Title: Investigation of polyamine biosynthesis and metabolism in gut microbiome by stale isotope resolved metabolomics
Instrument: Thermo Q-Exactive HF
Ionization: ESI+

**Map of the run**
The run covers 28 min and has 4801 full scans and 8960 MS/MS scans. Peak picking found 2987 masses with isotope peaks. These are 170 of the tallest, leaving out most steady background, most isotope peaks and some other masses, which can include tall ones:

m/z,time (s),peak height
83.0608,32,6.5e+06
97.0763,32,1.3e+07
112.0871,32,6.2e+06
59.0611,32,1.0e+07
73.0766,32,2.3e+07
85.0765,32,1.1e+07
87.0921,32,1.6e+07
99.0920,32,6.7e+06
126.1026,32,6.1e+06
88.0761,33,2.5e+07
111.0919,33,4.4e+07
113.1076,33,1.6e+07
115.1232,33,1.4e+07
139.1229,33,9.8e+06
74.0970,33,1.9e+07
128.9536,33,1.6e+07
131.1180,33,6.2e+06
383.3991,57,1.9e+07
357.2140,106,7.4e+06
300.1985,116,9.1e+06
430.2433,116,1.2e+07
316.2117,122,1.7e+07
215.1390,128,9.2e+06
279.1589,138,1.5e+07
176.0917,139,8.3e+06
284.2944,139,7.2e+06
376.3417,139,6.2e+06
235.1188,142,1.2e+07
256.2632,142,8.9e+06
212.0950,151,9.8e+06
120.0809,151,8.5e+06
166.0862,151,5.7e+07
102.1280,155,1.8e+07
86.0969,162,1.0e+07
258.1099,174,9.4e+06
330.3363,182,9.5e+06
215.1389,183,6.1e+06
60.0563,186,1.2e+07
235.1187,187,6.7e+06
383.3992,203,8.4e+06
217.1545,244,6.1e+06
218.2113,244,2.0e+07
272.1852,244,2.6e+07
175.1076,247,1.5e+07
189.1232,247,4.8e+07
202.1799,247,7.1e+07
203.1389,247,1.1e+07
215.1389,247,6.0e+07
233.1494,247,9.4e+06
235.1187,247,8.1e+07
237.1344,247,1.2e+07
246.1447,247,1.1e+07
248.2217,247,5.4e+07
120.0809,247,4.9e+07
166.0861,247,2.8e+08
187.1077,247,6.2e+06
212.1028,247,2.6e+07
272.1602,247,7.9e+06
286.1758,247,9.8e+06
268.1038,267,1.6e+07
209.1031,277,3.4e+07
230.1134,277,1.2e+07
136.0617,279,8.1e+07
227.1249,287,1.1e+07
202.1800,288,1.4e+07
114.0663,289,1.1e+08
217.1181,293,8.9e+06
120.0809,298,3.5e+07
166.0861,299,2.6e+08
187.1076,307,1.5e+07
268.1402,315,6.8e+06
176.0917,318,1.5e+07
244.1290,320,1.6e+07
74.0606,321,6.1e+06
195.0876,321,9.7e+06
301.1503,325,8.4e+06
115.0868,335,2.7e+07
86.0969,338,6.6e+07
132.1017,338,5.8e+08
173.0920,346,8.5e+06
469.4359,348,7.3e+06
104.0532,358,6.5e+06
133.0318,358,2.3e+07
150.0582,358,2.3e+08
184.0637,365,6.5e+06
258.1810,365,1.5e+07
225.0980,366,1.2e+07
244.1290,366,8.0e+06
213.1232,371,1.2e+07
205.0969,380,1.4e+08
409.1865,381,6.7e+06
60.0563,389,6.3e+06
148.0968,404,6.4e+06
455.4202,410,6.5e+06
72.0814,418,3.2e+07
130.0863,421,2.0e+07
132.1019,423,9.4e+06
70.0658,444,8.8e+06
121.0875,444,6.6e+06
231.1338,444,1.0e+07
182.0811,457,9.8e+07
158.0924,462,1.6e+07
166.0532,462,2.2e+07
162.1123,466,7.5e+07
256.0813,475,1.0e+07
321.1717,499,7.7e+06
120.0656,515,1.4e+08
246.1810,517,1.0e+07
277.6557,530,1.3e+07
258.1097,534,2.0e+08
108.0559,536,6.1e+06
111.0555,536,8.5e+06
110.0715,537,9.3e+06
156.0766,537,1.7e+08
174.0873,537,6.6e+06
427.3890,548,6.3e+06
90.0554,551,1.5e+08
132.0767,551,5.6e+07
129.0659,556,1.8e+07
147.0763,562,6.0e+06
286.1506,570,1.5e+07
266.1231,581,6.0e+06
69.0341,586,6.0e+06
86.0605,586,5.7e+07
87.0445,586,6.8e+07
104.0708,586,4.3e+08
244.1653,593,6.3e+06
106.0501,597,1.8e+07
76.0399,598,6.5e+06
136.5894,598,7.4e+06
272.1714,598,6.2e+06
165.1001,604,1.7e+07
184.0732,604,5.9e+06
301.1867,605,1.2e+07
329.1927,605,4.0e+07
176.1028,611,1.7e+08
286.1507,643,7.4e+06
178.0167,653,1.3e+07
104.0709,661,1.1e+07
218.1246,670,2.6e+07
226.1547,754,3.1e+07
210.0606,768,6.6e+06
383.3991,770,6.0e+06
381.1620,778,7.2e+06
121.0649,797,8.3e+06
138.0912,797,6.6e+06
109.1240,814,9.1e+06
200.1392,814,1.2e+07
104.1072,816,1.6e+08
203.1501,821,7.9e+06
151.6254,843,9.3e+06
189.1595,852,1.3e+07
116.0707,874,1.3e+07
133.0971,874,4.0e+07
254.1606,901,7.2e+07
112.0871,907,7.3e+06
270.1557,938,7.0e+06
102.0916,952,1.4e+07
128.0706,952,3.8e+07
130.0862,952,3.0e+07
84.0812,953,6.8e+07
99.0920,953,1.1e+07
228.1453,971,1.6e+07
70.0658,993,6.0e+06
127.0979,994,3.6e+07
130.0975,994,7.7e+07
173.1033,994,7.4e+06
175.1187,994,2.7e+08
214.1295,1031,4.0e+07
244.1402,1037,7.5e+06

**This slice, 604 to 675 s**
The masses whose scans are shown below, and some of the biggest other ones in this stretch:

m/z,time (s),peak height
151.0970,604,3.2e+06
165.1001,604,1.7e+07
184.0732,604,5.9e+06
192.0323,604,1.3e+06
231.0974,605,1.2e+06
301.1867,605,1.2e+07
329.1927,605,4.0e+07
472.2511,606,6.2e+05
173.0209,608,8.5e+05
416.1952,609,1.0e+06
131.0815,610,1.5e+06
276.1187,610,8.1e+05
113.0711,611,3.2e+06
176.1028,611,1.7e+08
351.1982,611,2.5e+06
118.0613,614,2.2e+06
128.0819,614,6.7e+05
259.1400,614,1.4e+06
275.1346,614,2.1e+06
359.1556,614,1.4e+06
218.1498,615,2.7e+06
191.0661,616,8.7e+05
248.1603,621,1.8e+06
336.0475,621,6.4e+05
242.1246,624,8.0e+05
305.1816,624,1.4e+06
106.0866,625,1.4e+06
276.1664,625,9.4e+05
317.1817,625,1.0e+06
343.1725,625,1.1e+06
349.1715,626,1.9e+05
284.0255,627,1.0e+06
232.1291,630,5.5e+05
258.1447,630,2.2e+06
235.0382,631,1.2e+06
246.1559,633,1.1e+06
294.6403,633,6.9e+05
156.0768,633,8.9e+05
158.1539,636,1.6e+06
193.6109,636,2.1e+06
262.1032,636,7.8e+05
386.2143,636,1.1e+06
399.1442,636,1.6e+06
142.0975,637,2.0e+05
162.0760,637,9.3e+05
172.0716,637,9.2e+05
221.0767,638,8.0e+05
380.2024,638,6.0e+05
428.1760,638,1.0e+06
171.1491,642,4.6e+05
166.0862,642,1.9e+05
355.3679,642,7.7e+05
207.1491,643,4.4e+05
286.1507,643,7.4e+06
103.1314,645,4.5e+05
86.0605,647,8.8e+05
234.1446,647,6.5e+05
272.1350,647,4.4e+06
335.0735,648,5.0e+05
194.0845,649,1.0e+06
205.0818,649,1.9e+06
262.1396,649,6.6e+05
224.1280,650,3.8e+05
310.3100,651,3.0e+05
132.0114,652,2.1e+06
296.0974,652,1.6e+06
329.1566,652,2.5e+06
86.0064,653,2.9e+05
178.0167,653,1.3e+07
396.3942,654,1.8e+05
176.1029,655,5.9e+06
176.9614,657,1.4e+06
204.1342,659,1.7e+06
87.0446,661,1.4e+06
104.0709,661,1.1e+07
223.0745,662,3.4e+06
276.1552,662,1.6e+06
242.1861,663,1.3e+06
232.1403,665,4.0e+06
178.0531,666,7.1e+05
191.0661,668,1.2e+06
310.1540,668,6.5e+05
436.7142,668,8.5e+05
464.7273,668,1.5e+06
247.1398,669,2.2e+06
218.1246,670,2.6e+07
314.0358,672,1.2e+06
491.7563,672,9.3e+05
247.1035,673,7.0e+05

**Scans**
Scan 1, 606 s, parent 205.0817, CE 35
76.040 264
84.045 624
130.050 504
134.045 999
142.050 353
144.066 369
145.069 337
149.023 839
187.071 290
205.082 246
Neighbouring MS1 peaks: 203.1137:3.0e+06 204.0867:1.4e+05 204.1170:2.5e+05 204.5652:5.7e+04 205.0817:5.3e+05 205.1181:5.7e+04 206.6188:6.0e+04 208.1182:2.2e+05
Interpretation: Ion C7H13N2O5+, likely [M+H]+ of C7H12N2O5; structure open.
Assigned peaks:
- 205.082 C7H13N2O5+ precursor
- 187.071 C7H11N2O4+ (H2O lost)
- 144.066 C6H10NO3+ (CH3NO2 lost)
- 142.050 C6H8NO3+ (CH5NO2 lost)
- 134.045 C4H8NO4+ (C3H5NO lost)
- 130.050 C5H8NO3+ (C2H5NO2 lost)
- 84.045 C4H6NO+
- 76.040 C2H6NO2+

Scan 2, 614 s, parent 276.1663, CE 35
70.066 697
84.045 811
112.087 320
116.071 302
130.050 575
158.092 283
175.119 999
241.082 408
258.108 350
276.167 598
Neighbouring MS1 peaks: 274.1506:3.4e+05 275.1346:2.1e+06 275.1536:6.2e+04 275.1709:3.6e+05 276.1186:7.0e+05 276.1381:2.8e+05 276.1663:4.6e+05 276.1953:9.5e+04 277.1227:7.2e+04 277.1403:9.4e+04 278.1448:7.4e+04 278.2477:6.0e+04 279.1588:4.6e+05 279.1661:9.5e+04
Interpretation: Ion C10H22N5O4+, likely [M+H]+ of C10H21N5O4; structure open. Class: Carboxylic acids and derivatives.
Assigned peaks:
- 276.167 C10H22N5O4+ precursor
- 175.119 C6H15N4O2+
- 158.092 C6H12N3O2+
- 130.050 C5H8NO3+
- 116.071 C5H10NO2+
- 112.087 C5H10N3+
- 84.045 C4H6NO+
- 70.066 C4H8N+
Ranked candidates for C10H21N5O4 [M+H]+:
- Arginylthreonine, CC(O)C(NC(=O)C(N)CCCNC(=N)N)C(=O)O (0.23)
- CC(O)C(N)C(=O)NC(CCCN=C(N)N)C(=O)O (0.18)
- none of these (0.59)

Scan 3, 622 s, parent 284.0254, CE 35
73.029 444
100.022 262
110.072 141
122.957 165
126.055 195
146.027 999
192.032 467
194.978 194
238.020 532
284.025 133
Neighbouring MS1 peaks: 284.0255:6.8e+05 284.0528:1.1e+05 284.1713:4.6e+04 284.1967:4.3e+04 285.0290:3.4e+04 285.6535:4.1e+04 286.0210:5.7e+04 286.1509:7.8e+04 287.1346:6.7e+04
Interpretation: Ion C8H14NO6S2+, likely [M+H]+ of C8H13NO6S2; structure open.
Assigned peaks:
- 284.025 C8H14NO6S2+ precursor
- 238.020 C7H12NO4S2+ (CH2O2 lost)
- 194.978 C5H7O4S2+ (C3H7NO2 lost)
- 192.032 C6H10NO4S+ (C2H4O2S lost)
- 146.027 C5H8NO2S+
- 126.055 C6H8NO2+
- 122.957 C2H3O2S2+
- 100.022 C4H6NS+
- 73.029 C3H5O2+
Ranked candidates for C8H13NO6S2 [M+H]+:
- CC(NC(CSSCC(=O)O)C(=O)O)C(=O)O (in silico) (0.18)
- none of these (0.82)

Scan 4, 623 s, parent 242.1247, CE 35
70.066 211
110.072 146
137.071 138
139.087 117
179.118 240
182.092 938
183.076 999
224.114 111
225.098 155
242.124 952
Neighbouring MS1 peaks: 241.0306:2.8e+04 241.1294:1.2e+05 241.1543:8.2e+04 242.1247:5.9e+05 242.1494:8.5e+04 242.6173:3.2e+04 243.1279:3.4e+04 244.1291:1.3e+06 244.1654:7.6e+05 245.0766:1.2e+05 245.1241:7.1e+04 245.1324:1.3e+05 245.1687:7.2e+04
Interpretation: Ion C9H16N5O3+, likely [M+H]+ of C9H15N5O3; structure open.
Assigned peaks:
- 242.124 C9H16N5O3+ precursor
- 225.098 C9H13N4O3+ (NH3 lost)
- 183.076 C8H11N2O3+ (CH5N3 lost)
- 182.092 C8H12N3O2+ (CH4N2O lost)
- 179.118 C8H13N5+•
- 139.087 C7H11N2O+
- 137.071 C7H9N2O+
- 110.072 C5H8N3+
- 70.066 C4H8N+

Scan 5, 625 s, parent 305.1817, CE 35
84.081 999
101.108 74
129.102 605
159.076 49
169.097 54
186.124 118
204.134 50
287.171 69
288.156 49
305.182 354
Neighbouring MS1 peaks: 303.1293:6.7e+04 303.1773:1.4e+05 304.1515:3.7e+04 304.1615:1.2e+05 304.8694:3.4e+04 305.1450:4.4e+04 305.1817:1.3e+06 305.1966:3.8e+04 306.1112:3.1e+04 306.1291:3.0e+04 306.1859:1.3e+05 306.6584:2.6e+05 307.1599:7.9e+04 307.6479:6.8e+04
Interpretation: Level 3: related to the [M+H]+ ion of Lysyl-serine, NCCCCC(N)C(=O)NC(CO)C(=O)O, with +C3H5NO (+71.0371 Da). (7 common, 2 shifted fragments) That gives C12H24N4O5 ([M+H]+). The scaffold is a hypothesis.
Assigned peaks:
- 305.182 C12H25N4O5+ precursor
- 288.156 C12H22N3O5+ (NH3 lost)
- 129.102 C6H13N2O+
- 101.108 C5H13N2+
- 84.081 C5H10N+

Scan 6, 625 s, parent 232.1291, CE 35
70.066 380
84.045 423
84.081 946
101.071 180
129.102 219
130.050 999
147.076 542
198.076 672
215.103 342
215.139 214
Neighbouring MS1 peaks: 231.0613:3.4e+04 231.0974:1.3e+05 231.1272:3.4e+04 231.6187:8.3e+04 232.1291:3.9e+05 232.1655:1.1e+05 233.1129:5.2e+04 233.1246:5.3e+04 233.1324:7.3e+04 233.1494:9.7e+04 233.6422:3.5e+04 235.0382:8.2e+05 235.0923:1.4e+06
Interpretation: Ion C9H18N3O4+, likely [M+H]+ of C9H17N3O4; structure open. Class: Carboxylic acids and derivatives.
Assigned peaks:
- 215.103 C9H15N2O4+ (NH3 lost)
- 147.076 C5H11N2O3+ (C4H7NO lost)
- 130.050 C5H8NO3+
- 129.102 C6H13N2O+
- 101.071 C4H9N2O+
- 84.081 C5H10N+
- 84.045 C4H6NO+
- 70.066 C4H8N+

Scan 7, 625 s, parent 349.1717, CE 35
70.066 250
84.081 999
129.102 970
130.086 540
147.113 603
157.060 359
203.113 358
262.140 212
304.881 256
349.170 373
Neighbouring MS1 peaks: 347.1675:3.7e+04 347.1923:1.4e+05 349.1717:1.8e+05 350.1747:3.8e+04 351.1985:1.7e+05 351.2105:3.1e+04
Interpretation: [M+H]+ of C13H24N4O7; a weak lead is aspartylseryllysine, NCCCCC(NC(=O)C(CO)NC(=O)C(N)CC(=O)O)C(=O)O or something close to it. Class: Polypeptides.
Assigned peaks:
- 349.170 C13H25N4O7+ precursor
- 262.140 C10H20N3O5+ (C3H5NO2 lost)
- 157.060 C6H9N2O3+
- 147.113 C6H15N2O2+
- 130.086 C6H12NO2+
- 129.102 C6H13N2O+
- 84.081 C5H10N+
- 70.066 C4H8N+

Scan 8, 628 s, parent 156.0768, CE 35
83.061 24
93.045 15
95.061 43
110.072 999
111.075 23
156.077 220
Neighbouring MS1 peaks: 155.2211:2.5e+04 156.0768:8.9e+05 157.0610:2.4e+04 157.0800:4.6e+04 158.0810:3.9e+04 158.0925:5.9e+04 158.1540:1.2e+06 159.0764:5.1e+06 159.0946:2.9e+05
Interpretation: [M+H]+ of C6H9N3O2; probably histidine, NC(Cc1c[nH]cn1)C(=O)O or a near isomer.
Assigned peaks:
- 156.077 C6H10N3O2+ precursor
- 110.072 C5H8N3+ (CH2O2 lost)
- 95.061 C5H7N2+ (CH3NO2 lost)
Ranked candidates for C6H9N3O2 [M+H]+:
- histidine, NC(Cc1c[nH]cn1)C(=O)O (0.45)
- none of these (0.55)

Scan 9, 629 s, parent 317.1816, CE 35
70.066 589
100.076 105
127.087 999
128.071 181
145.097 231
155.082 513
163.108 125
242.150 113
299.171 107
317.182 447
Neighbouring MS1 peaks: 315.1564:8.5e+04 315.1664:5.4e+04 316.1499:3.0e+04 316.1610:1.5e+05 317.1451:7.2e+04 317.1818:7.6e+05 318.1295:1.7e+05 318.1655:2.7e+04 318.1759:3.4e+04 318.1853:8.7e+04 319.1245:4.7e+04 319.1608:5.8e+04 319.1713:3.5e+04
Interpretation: Ion C13H25N4O5+, likely [M+H]+ of C13H24N4O5; structure open.
Assigned peaks:
- 317.182 C13H25N4O5+ precursor
- 299.171 C13H23N4O4+ (H2O lost)
- 242.150 C11H20N3O3+ (C2H5NO2 lost)
- 163.108 C6H15N2O3+
- 155.082 C7H11N2O2+
- 145.097 C6H13N2O2+
- 128.071 C6H10NO2+
- 127.087 C6H11N2O+
- 100.076 C5H10NO+
- 70.066 C4H8N+
Ranked candidates for C13H24N4O5 [M+H]+:
- NCC(=O)N1CCCC1C(=O)NC(CCC(O)CN)C(=O)O (0.19)
- none of these (0.81)

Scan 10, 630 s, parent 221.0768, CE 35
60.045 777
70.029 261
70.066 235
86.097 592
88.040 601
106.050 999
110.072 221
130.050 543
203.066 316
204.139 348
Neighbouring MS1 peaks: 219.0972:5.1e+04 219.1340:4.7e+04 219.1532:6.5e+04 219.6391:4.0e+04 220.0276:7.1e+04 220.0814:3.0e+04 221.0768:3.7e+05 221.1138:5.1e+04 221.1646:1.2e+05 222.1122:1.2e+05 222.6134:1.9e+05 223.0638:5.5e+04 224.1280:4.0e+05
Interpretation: Ion C7H13N2O6+, likely [M+H]+ of C7H12N2O6; structure open.
Assigned peaks:
- 203.066 C7H11N2O5+ (H2O lost)
- 130.050 C5H8NO3+ (C2H5NO3 lost)
- 106.050 C3H8NO3+
- 88.040 C3H6NO2+
- 86.097 C5H12N+
- 70.066 C4H8N+
- 70.029 C3H4NO+
- 60.045 C2H6NO+

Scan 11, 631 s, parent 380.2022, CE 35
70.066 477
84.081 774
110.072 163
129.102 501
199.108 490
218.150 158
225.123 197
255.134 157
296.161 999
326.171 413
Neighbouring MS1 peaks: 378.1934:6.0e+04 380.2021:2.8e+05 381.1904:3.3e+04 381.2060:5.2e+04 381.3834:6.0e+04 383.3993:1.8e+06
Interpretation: Ion C15H30N3O8+, likely [M+H]+ of C15H29N3O8; structure open.
Assigned peaks:
- 326.171 C15H24N3O5+ (3 H2O lost)
- 296.161 C14H22N3O4+
- 255.134 C12H19N2O4+
- 218.150 C9H20N3O3+
- 199.108 C9H15N2O3+
- 129.102 C6H13N2O+
- 110.072 C5H8N3+
- 84.081 C5H10N+
- 70.066 C4H8N+

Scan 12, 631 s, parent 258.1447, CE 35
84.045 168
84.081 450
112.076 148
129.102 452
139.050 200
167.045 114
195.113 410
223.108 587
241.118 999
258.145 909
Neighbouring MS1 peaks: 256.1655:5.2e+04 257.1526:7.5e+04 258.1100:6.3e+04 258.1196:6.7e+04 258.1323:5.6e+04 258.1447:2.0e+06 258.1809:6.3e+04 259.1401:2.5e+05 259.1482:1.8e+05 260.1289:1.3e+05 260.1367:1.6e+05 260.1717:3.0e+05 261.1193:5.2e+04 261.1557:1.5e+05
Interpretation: The ion is C11H20N3O4+. Class: Carboxylic acids and derivatives.
Assigned peaks:
- 258.145 C11H20N3O4+ precursor
- 241.118 C11H17N2O4+ (NH3 lost)
- 223.108 C11H15N2O3+ (H2O + NH3 lost)
- 195.113 C10H15N2O2+ (CH5NO2 lost)
- 139.050 C6H7N2O2+
- 129.102 C6H13N2O+
- 112.076 C6H10NO+
- 84.081 C5H10N+
- 84.045 C4H6NO+

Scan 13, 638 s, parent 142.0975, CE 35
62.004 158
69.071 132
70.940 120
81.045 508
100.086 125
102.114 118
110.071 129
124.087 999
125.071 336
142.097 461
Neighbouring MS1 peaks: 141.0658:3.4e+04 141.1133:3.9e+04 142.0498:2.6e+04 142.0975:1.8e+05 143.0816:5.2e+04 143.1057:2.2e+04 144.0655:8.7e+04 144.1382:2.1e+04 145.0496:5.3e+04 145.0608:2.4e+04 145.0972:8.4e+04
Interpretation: Likely Histidinol, NC(CO)Cc1c[nH]cn1 (C6H11N3O, [M+H]+).
Assigned peaks:
- 142.097 C6H12N3O+ precursor
- 125.071 C6H9N2O+ (NH3 lost)
- 124.087 C6H10N3+ (H2O lost)
- 110.071 C5H8N3+ (CH4O lost)
- 100.086 C4H10N3+ (C2H2O lost)
- 81.045 C4H5N2+ from *Cc1c[nH]cn1
- 69.071 C5H9+ (CH3N3O lost)
- 62.004 C4N+
Ranked candidates for C6H11N3O [M+H]+:
- Histidinol, NC(CO)Cc1c[nH]cn1 (0.81)
- none of these (0.19)

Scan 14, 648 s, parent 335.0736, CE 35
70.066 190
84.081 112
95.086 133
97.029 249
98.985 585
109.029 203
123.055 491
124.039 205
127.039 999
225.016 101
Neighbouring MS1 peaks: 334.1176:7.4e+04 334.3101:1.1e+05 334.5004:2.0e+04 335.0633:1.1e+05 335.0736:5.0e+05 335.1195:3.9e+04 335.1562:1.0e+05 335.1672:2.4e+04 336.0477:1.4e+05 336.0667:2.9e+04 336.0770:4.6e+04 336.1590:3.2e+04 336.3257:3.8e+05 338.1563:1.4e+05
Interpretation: By mass alone: 127.039 C6H7O3+, 124.039 C6H6NO2+, 123.055 C6H7N2O+, 109.029 C6H5O2+, 97.029 C5H5O2+, 95.086 C7H11+, 84.081 C5H10N+, 70.066 C4H8N+.

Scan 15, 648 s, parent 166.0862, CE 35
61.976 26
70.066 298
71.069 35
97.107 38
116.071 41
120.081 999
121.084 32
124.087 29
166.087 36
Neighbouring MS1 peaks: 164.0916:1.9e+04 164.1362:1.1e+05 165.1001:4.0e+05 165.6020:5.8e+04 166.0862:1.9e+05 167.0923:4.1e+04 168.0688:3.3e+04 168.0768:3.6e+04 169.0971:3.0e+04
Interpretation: Tentatively Phenylalanine, NC(Cc1ccccc1)C(=O)O (C9H11NO2, [M+H]+).
Assigned peaks:
- 166.087 C9H12NO2+ precursor
- 120.081 C8H10N+ (CH2O2 lost)
- 116.071 C5H10NO2+ (C4H2 lost)
- 70.066 C4H8N+ (C5H4O2 lost)
Ranked candidates for C9H11NO2 [M+H]+:
- Phenylalanine, NC(Cc1ccccc1)C(=O)O (0.63)
- none of these (0.37)

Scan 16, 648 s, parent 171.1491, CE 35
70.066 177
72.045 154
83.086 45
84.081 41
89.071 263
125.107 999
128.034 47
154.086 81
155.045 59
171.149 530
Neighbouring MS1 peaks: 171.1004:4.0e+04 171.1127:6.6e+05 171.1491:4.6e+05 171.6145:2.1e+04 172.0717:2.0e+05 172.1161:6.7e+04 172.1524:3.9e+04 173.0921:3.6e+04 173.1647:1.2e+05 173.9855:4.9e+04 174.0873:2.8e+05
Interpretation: Ion C9H19N2O+, likely [M+H]+ of C9H18N2O; structure open. The spectrum may be mixed.
Assigned peaks:
- 171.149 C9H19N2O+ precursor
- 125.107 C7H13N2+ (C2H6O lost)
- 89.071 C3H9N2O+ (C6H10 lost)
- 84.081 C5H10N+ (C4H9NO lost)
- 83.086 C6H11+ (C3H8N2O lost)
- 72.045 C3H6NO+ (C6H13N lost)
- 70.066 C4H8N+

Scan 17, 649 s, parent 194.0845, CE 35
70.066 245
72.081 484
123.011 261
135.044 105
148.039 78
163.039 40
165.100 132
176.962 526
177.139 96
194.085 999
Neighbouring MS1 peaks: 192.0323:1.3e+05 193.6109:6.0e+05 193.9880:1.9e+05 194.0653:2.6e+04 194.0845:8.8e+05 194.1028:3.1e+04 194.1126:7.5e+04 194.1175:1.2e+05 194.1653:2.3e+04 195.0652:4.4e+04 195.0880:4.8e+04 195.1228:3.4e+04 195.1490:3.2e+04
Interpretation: Ion formula probably C7H16NO3S+. This scan alone may not settle the call. The spectrum may be mixed.
Assigned peaks:
- 194.085 C7H16NO3S+ precursor
- 123.011 C3H7O3S+ (C4H9N lost)
- 72.081 C4H10N+
- 70.066 C4H8N+
Ranked candidates:
- C=C[N+](C)(C)CCCS(=O)(=O)O as [M]+ (in silico) (0.09)
- 3-[2-hydroxypropyl(methyl)amino]propane-1-sulfonic acid, CC(O)CN(C)CCCS(=O)(=O)O as [M+H-H2O]+ (0.03)
- C[N+](C)(CCO)CCCS(=O)(=O)[O-] as [M+H-H2O]+ (0.03)
- none of these (0.85)

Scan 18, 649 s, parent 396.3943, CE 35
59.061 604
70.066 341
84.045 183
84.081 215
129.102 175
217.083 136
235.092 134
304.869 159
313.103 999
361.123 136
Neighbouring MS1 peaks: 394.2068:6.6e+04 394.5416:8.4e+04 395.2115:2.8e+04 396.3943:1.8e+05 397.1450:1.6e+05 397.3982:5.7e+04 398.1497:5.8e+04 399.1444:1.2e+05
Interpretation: Ion formula probably C24H50N3O+. This ion alone may not settle the call. Some main peaks are unassigned, so the spectrum may be mixed.

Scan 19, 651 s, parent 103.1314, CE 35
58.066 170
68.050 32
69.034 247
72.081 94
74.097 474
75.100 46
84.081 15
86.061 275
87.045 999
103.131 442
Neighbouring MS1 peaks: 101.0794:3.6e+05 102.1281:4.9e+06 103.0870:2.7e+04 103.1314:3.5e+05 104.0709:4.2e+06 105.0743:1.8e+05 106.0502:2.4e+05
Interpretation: Unknown.

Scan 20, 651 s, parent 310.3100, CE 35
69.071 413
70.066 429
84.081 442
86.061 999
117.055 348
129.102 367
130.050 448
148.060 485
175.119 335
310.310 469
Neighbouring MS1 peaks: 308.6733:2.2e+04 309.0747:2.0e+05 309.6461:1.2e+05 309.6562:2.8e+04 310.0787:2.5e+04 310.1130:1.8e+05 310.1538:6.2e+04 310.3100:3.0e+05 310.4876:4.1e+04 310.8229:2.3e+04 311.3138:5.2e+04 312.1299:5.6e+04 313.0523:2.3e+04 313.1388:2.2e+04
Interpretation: The ion is C20H40NO+. This scan alone may not settle the call. The spectrum may be mixed.

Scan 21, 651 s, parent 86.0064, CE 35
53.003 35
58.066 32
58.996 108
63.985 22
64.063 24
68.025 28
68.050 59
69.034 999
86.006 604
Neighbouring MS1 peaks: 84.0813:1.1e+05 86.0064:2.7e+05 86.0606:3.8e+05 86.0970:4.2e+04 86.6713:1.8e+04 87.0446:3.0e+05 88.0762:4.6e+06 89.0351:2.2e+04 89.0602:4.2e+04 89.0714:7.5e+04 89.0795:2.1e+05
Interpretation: No confident match or formula. The spectrum may be mixed.

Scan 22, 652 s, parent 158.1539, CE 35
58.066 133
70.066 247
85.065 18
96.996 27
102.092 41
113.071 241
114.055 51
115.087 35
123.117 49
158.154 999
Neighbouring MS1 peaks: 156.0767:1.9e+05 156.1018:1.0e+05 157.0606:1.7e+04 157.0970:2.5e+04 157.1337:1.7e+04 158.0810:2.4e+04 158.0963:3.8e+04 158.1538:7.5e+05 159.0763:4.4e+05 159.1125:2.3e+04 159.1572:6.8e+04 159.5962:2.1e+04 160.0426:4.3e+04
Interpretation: Likely 2,2,6,6-Tetramethyl-4-piperidinol, CC1(C)CC(O)CC(C)(C)N1 (C9H19NO, [M+H]+).
Assigned peaks:
- 158.154 C9H20NO+ precursor
- 123.117 C9H15+ (H2O + NH3 lost)
- 102.092 C5H12NO+ (C4H8 lost)
- 85.065 C5H9O+ (C4H11N lost)
- 70.066 C4H8N+ (C5H12O lost)
- 58.066 C3H8N+
Ranked candidates for C9H19NO [M+H]+:
- 2,2,6,6-Tetramethyl-4-piperidinol, CC1(C)CC(O)CC(C)(C)N1 (0.72)
- none of these (0.28)

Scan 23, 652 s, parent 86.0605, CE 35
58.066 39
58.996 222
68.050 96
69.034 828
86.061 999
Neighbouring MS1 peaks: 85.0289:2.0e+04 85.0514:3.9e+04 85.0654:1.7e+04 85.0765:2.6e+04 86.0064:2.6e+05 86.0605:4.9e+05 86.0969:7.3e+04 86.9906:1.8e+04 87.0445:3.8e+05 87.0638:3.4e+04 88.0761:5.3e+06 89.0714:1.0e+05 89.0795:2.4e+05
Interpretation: Ion formula probably C4H8NO+.
Assigned peaks:
- 86.061 C4H8NO+ precursor
- 69.034 C4H5O+ (NH3 lost)
- 68.050 C4H6N+ (H2O lost)
- 58.066 C3H8N+ (CO lost)

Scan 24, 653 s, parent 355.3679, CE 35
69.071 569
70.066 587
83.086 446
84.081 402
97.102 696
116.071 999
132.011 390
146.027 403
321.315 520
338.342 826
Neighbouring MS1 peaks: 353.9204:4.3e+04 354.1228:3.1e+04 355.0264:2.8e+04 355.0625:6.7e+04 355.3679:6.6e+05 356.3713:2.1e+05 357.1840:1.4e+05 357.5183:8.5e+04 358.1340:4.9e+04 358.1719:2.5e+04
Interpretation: The ion is C22H47N2O+.
Assigned peaks:
- 338.342 C22H44NO+ (NH3 lost)
- 97.102 C7H13+
- 84.081 C5H10N+
- 83.086 C6H11+
- 70.066 C4H8N+
- 69.071 C5H9+

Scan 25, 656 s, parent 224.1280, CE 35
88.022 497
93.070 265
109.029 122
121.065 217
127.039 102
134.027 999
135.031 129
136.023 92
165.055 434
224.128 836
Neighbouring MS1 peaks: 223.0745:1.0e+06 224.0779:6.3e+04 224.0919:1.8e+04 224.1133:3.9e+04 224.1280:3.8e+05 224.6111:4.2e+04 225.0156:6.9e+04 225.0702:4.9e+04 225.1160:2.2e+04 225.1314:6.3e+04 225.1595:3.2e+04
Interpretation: Ion formula probably C12H18NO3+.

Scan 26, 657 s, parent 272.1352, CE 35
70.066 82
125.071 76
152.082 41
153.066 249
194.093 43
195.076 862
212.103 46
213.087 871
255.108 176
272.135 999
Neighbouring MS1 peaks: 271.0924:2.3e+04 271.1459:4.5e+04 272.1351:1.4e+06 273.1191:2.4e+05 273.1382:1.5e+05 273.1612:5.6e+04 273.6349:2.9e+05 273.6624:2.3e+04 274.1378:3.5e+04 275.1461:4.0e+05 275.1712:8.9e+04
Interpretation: Ion C10H18N5O4+, likely [M+H]+ of C10H17N5O4; structure open.
Assigned peaks:
- 272.135 C10H18N5O4+ precursor
- 255.108 C10H15N4O4+ (NH3 lost)
- 213.087 C9H13N2O4+ (CH5N3 lost)
- 212.103 C9H14N3O3+ (CH4N2O lost)
- 195.076 C9H11N2O3+ (CH7N3O lost)
- 194.093 C9H12N3O2+ (CH6N2O2 lost)
- 153.066 C7H9N2O2+
- 152.082 C7H10N3O+
- 125.071 C6H9N2O+
- 70.066 C4H8N+
Ranked candidates for C10H17N5O4 [M+H]+:
- cyclo(L-arginyl-aspartyl), N=C(N)NCCCC1NC(=O)C(CC(=O)O)NC1=O (0.30)
- none of these (0.70)

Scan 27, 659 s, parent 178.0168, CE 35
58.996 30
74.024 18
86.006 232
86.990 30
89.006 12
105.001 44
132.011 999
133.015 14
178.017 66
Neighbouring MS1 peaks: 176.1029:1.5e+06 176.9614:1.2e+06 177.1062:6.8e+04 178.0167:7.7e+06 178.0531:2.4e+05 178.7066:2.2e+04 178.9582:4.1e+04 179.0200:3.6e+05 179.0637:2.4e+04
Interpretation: The ion is C5H8NO4S+.
Assigned peaks:
- 178.017 C5H8NO4S+ precursor
- 132.011 C4H6NO2S+ (CH2O2 lost)
- 105.001 C3H5O2S+ (C2H3NO2 lost)
- 86.006 C3H4NS+ (C2H4O4 lost)

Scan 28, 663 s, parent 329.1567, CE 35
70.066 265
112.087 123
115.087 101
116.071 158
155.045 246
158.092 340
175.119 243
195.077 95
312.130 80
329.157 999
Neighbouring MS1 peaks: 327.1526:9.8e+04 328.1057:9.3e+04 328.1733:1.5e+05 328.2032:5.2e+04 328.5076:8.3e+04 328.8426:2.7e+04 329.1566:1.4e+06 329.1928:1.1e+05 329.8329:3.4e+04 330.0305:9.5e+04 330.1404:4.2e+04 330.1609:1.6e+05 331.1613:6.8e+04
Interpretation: Ion C12H21N6O5+, likely [M+H]+ of C12H20N6O5; structure open.
Assigned peaks:
- 329.157 C12H21N6O5+ precursor
- 312.130 C12H18N5O5+ (NH3 lost)
- 195.077 C9H11N2O3+
- 175.119 C6H15N4O2+
- 158.092 C6H12N3O2+
- 155.045 C6H7N2O3+
- 116.071 C5H10NO2+
- 115.087 C5H11N2O+
- 112.087 C5H10N3+
- 70.066 C4H8N+

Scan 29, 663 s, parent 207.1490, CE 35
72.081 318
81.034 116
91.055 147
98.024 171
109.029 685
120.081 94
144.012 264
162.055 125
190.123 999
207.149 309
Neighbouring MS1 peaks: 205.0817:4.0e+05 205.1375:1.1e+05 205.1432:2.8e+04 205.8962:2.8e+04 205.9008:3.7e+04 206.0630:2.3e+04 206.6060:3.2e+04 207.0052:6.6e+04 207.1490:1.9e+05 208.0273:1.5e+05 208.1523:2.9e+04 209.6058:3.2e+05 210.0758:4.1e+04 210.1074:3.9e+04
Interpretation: Ion C12H19N2O+, likely [M+H]+ of C12H18N2O; structure open.
Assigned peaks:
- 207.149 C12H19N2O+ precursor
- 190.123 C12H16NO+ (NH3 lost)
- 120.081 C8H10N+ (C4H9NO lost)
- 91.055 C7H7+
- 81.034 C5H5O+
- 72.081 C4H10N+
Ranked candidates for C12H18N2O [M+H]+:
- N-(4-aminobutyl)-2-phenylacetamide, NCCCCNC(=O)Cc1ccccc1 (in silico) (0.20)
- none of these (0.80)

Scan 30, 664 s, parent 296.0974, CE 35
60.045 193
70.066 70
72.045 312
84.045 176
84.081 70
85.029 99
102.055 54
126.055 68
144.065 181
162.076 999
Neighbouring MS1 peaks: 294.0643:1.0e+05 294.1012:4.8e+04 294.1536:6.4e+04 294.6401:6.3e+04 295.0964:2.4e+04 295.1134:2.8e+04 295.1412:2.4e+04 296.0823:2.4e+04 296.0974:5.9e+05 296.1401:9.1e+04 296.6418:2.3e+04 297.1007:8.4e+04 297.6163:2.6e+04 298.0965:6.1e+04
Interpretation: Ion C10H18NO9+, likely [M+H]+ of C10H17NO9; structure open.
Assigned peaks:
- 162.076 C6H12NO4+
- 144.065 C6H10NO3+
- 126.055 C6H8NO2+
- 102.055 C4H8NO2+
- 85.029 C4H5O2+
- 84.081 C5H10N+
- 84.045 C4H6NO+
- 72.045 C3H6NO+
- 70.066 C4H8N+
- 60.045 C2H6NO+
Ranked candidates for C10H17NO9 [M+H]+:
- malyl alpha-glucosaminide, NC1C(OC(CC(=O)O)C(=O)O)OC(CO)C(O)C1O (0.44)
- NC1C(OC(=O)C(O)CC(=O)O)OC(CO)C(O)C1O (0.07)
- none of these (0.49)

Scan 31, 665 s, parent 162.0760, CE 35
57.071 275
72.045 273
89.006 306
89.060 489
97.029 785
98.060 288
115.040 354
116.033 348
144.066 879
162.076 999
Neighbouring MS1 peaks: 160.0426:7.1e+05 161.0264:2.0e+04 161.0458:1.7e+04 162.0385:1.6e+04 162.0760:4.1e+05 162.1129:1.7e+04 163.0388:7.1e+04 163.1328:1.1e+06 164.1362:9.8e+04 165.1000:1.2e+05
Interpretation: The ion is C6H12NO4+.
Assigned peaks:
- 162.076 C6H12NO4+ precursor
- 144.066 C6H10NO3+ (H2O lost)
- 115.040 C5H7O3+ (CH5NO lost)
- 98.060 C5H8NO+ (CH2O2 + H2O lost)
- 97.029 C5H5O2+
- 89.060 C4H9O2+ (C2H3NO2 lost)
- 72.045 C3H6NO+ (C3H6O3 lost)
- 57.071 C4H9+

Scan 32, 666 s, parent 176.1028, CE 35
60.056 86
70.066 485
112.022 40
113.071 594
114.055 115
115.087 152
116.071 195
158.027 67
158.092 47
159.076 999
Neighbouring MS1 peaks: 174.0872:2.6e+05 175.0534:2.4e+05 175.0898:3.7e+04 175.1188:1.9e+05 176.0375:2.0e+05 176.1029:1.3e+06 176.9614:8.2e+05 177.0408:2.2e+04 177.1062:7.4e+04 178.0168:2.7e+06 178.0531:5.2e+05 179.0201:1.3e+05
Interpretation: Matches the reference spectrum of Citrulline. Formula C6H13N3O3, ion [M+H]+, structure NC(=O)NCCCC(N)C(=O)O.
Assigned peaks:
- 159.076 C6H11N2O3+ (NH3 lost)
- 116.071 C5H10NO2+ from *CCCC(N)C(=O)O
- 115.087 C5H11N2O+ (CH3NO2 lost)
- 114.055 C5H8NO2+ (CH6N2O lost)
- 113.071 C5H9N2O+ (CH5NO2 lost)
- 70.066 C4H8N+

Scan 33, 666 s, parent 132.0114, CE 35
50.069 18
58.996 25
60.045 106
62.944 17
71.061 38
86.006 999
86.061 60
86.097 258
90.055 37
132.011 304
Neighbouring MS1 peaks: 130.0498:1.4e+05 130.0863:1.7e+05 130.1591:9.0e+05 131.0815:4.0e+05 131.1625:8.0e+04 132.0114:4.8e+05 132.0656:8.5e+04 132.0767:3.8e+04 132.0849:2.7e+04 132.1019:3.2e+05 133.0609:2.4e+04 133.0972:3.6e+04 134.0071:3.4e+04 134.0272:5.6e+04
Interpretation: Comes out with scan 27, which has this ion among its fragments, so it may be a piece broken off in the ion source. Without that clue: The ion is C4H6NO2S+. May be an in-source fragment.
Assigned peaks:
- 132.011 C4H6NO2S+ precursor
- 86.006 C3H4NS+ (CH2O2 lost)
- 60.045 C2H6NO+ (C2OS lost)

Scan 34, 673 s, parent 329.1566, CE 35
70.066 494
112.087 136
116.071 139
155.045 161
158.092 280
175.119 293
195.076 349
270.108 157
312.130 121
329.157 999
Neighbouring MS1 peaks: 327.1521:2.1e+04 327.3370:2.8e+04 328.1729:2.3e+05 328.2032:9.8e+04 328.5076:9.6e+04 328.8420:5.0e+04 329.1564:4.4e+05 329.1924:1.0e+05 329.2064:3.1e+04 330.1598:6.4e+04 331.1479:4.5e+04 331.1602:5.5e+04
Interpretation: Ion C12H21N6O5+, likely [M+H]+ of C12H20N6O5; structure open.
Assigned peaks:
- 329.157 C12H21N6O5+ precursor
- 312.130 C12H18N5O5+ (NH3 lost)
- 270.108 C9H14N6O4+•
- 195.076 C9H11N2O3+
- 175.119 C6H15N4O2+
- 158.092 C6H12N3O2+
- 155.045 C6H7N2O3+
- 116.071 C5H10NO2+
- 112.087 C5H10N3+
- 70.066 C4H8N+

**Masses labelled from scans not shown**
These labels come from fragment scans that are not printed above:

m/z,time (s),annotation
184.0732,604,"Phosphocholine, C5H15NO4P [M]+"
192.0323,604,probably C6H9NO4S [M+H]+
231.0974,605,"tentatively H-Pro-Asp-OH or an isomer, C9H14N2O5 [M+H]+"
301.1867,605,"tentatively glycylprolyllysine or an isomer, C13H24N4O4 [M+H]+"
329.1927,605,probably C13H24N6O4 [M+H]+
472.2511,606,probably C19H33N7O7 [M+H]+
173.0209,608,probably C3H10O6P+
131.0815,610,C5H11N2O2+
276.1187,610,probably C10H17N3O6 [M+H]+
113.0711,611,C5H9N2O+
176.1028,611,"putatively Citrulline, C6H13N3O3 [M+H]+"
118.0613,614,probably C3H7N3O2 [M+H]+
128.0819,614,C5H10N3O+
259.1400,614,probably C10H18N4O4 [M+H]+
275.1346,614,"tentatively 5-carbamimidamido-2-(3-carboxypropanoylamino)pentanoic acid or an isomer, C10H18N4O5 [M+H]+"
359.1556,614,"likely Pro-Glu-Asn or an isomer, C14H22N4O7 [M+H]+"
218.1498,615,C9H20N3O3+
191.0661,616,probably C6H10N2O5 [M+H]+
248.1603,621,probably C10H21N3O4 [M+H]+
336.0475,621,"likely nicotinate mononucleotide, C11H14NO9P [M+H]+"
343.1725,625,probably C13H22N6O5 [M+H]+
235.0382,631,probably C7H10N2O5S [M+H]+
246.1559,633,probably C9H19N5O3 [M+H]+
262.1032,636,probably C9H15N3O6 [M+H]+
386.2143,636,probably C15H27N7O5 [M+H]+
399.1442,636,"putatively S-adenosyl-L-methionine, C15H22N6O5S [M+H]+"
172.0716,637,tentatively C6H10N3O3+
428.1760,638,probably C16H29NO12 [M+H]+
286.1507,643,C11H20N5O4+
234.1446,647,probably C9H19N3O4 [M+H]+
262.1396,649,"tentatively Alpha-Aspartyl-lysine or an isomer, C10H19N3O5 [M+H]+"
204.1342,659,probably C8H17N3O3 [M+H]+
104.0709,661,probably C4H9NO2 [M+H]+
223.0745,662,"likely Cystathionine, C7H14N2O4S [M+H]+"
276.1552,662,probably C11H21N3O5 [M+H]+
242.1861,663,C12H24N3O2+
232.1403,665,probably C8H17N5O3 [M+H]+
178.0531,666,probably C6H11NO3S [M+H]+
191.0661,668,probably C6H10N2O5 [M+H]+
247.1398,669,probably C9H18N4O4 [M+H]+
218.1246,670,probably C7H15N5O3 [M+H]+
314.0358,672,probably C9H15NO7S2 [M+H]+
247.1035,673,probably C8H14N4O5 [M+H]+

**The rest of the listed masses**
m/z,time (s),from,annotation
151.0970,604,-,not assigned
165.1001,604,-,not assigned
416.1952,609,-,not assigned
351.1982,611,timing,probably [2M+H]+ of the molecule that gives 176.1028 (putatively Citrulline)
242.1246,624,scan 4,probably C9H15N5O3 [M+H]+
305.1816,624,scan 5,probably C12H24N4O5 [M+H]+
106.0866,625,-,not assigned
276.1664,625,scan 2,probably C10H21N5O4 [M+H]+
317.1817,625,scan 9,probably C13H24N4O5 [M+H]+
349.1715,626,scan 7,"tentatively aspartylseryllysine or an isomer, C13H24N4O7 [M+H]+"
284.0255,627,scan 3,probably C8H13NO6S2 [M+H]+
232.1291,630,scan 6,probably C9H17N3O4 [M+H]+
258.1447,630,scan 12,C11H20N3O4+
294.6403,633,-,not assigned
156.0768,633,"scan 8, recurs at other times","likely histidine or an isomer, C6H9N3O2 [M+H]+ (perhaps background, or a peak's tail)"
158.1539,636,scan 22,"likely 2,2,6,6-Tetramethyl-4-piperidinol, C9H19NO [M+H]+, usually a lab contaminant"
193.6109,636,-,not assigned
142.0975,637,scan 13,"likely Histidinol, C6H11N3O [M+H]+"
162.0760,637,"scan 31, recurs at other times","C6H12NO4+ (perhaps background, or a peak's tail)"
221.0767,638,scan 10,probably C7H12N2O6 [M+H]+
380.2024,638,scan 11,probably C15H29N3O8 [M+H]+
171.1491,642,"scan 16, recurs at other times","probably C9H18N2O [M+H]+ (the spectrum may be mixed) (perhaps background, or a peak's tail)"
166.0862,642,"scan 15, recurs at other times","tentatively Phenylalanine, C9H11NO2 [M+H]+ (perhaps background, or a peak's tail)"
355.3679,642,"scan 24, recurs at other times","C22H47N2O+ (perhaps background, or a peak's tail)"
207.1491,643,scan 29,probably C12H18N2O [M+H]+
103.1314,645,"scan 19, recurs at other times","not assigned (perhaps background, or a peak's tail)"
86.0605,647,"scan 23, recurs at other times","tentatively C4H8NO+ (perhaps background, or a peak's tail)"
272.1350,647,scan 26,probably C10H17N5O4 [M+H]+
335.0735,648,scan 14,not assigned
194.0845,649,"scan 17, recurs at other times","tentatively C7H16NO3S+ (the spectrum may be mixed) (perhaps background, or a peak's tail)"
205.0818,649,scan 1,probably C7H12N2O5 [M+H]+
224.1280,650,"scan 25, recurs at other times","tentatively C12H18NO3+ (perhaps background, or a peak's tail)"
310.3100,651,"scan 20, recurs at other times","probably C20H40NO+ (the spectrum may be mixed) (perhaps background, or a peak's tail)"
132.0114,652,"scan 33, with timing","C4H6NO2S+, probably an in-source fragment of the molecule that gives 178.0167 (C5H8NO4S+)"
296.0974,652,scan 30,probably C10H17NO9 [M+H]+
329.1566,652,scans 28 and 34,probably C12H20N6O5 [M+H]+
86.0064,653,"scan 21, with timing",probably an in-source fragment of the molecule that gives 178.0167 (C5H8NO4S+)
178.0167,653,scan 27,C5H8NO4S+
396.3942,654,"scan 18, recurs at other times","tentatively C24H50N3O+ (the spectrum may be mixed) (perhaps background, or a peak's tail)"
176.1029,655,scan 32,"putatively Citrulline, C6H13N3O3 [M+H]+"
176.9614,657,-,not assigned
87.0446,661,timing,probably [M+H-NH3]+ of the molecule that gives 104.0709 (C4H9NO2)
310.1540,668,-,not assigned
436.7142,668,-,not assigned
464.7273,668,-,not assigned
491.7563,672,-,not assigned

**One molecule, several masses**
- At 611 s, 2 masses probably come from one molecule, putatively Citrulline (C6H13N3O3): 176.1028 [M+H]+ and 351.1982 [2M+H]+.
- At 661 s, 2 masses probably come from one molecule, C4H9NO2: 104.0709 [M+H]+ and 87.0446 [M+H-NH3]+.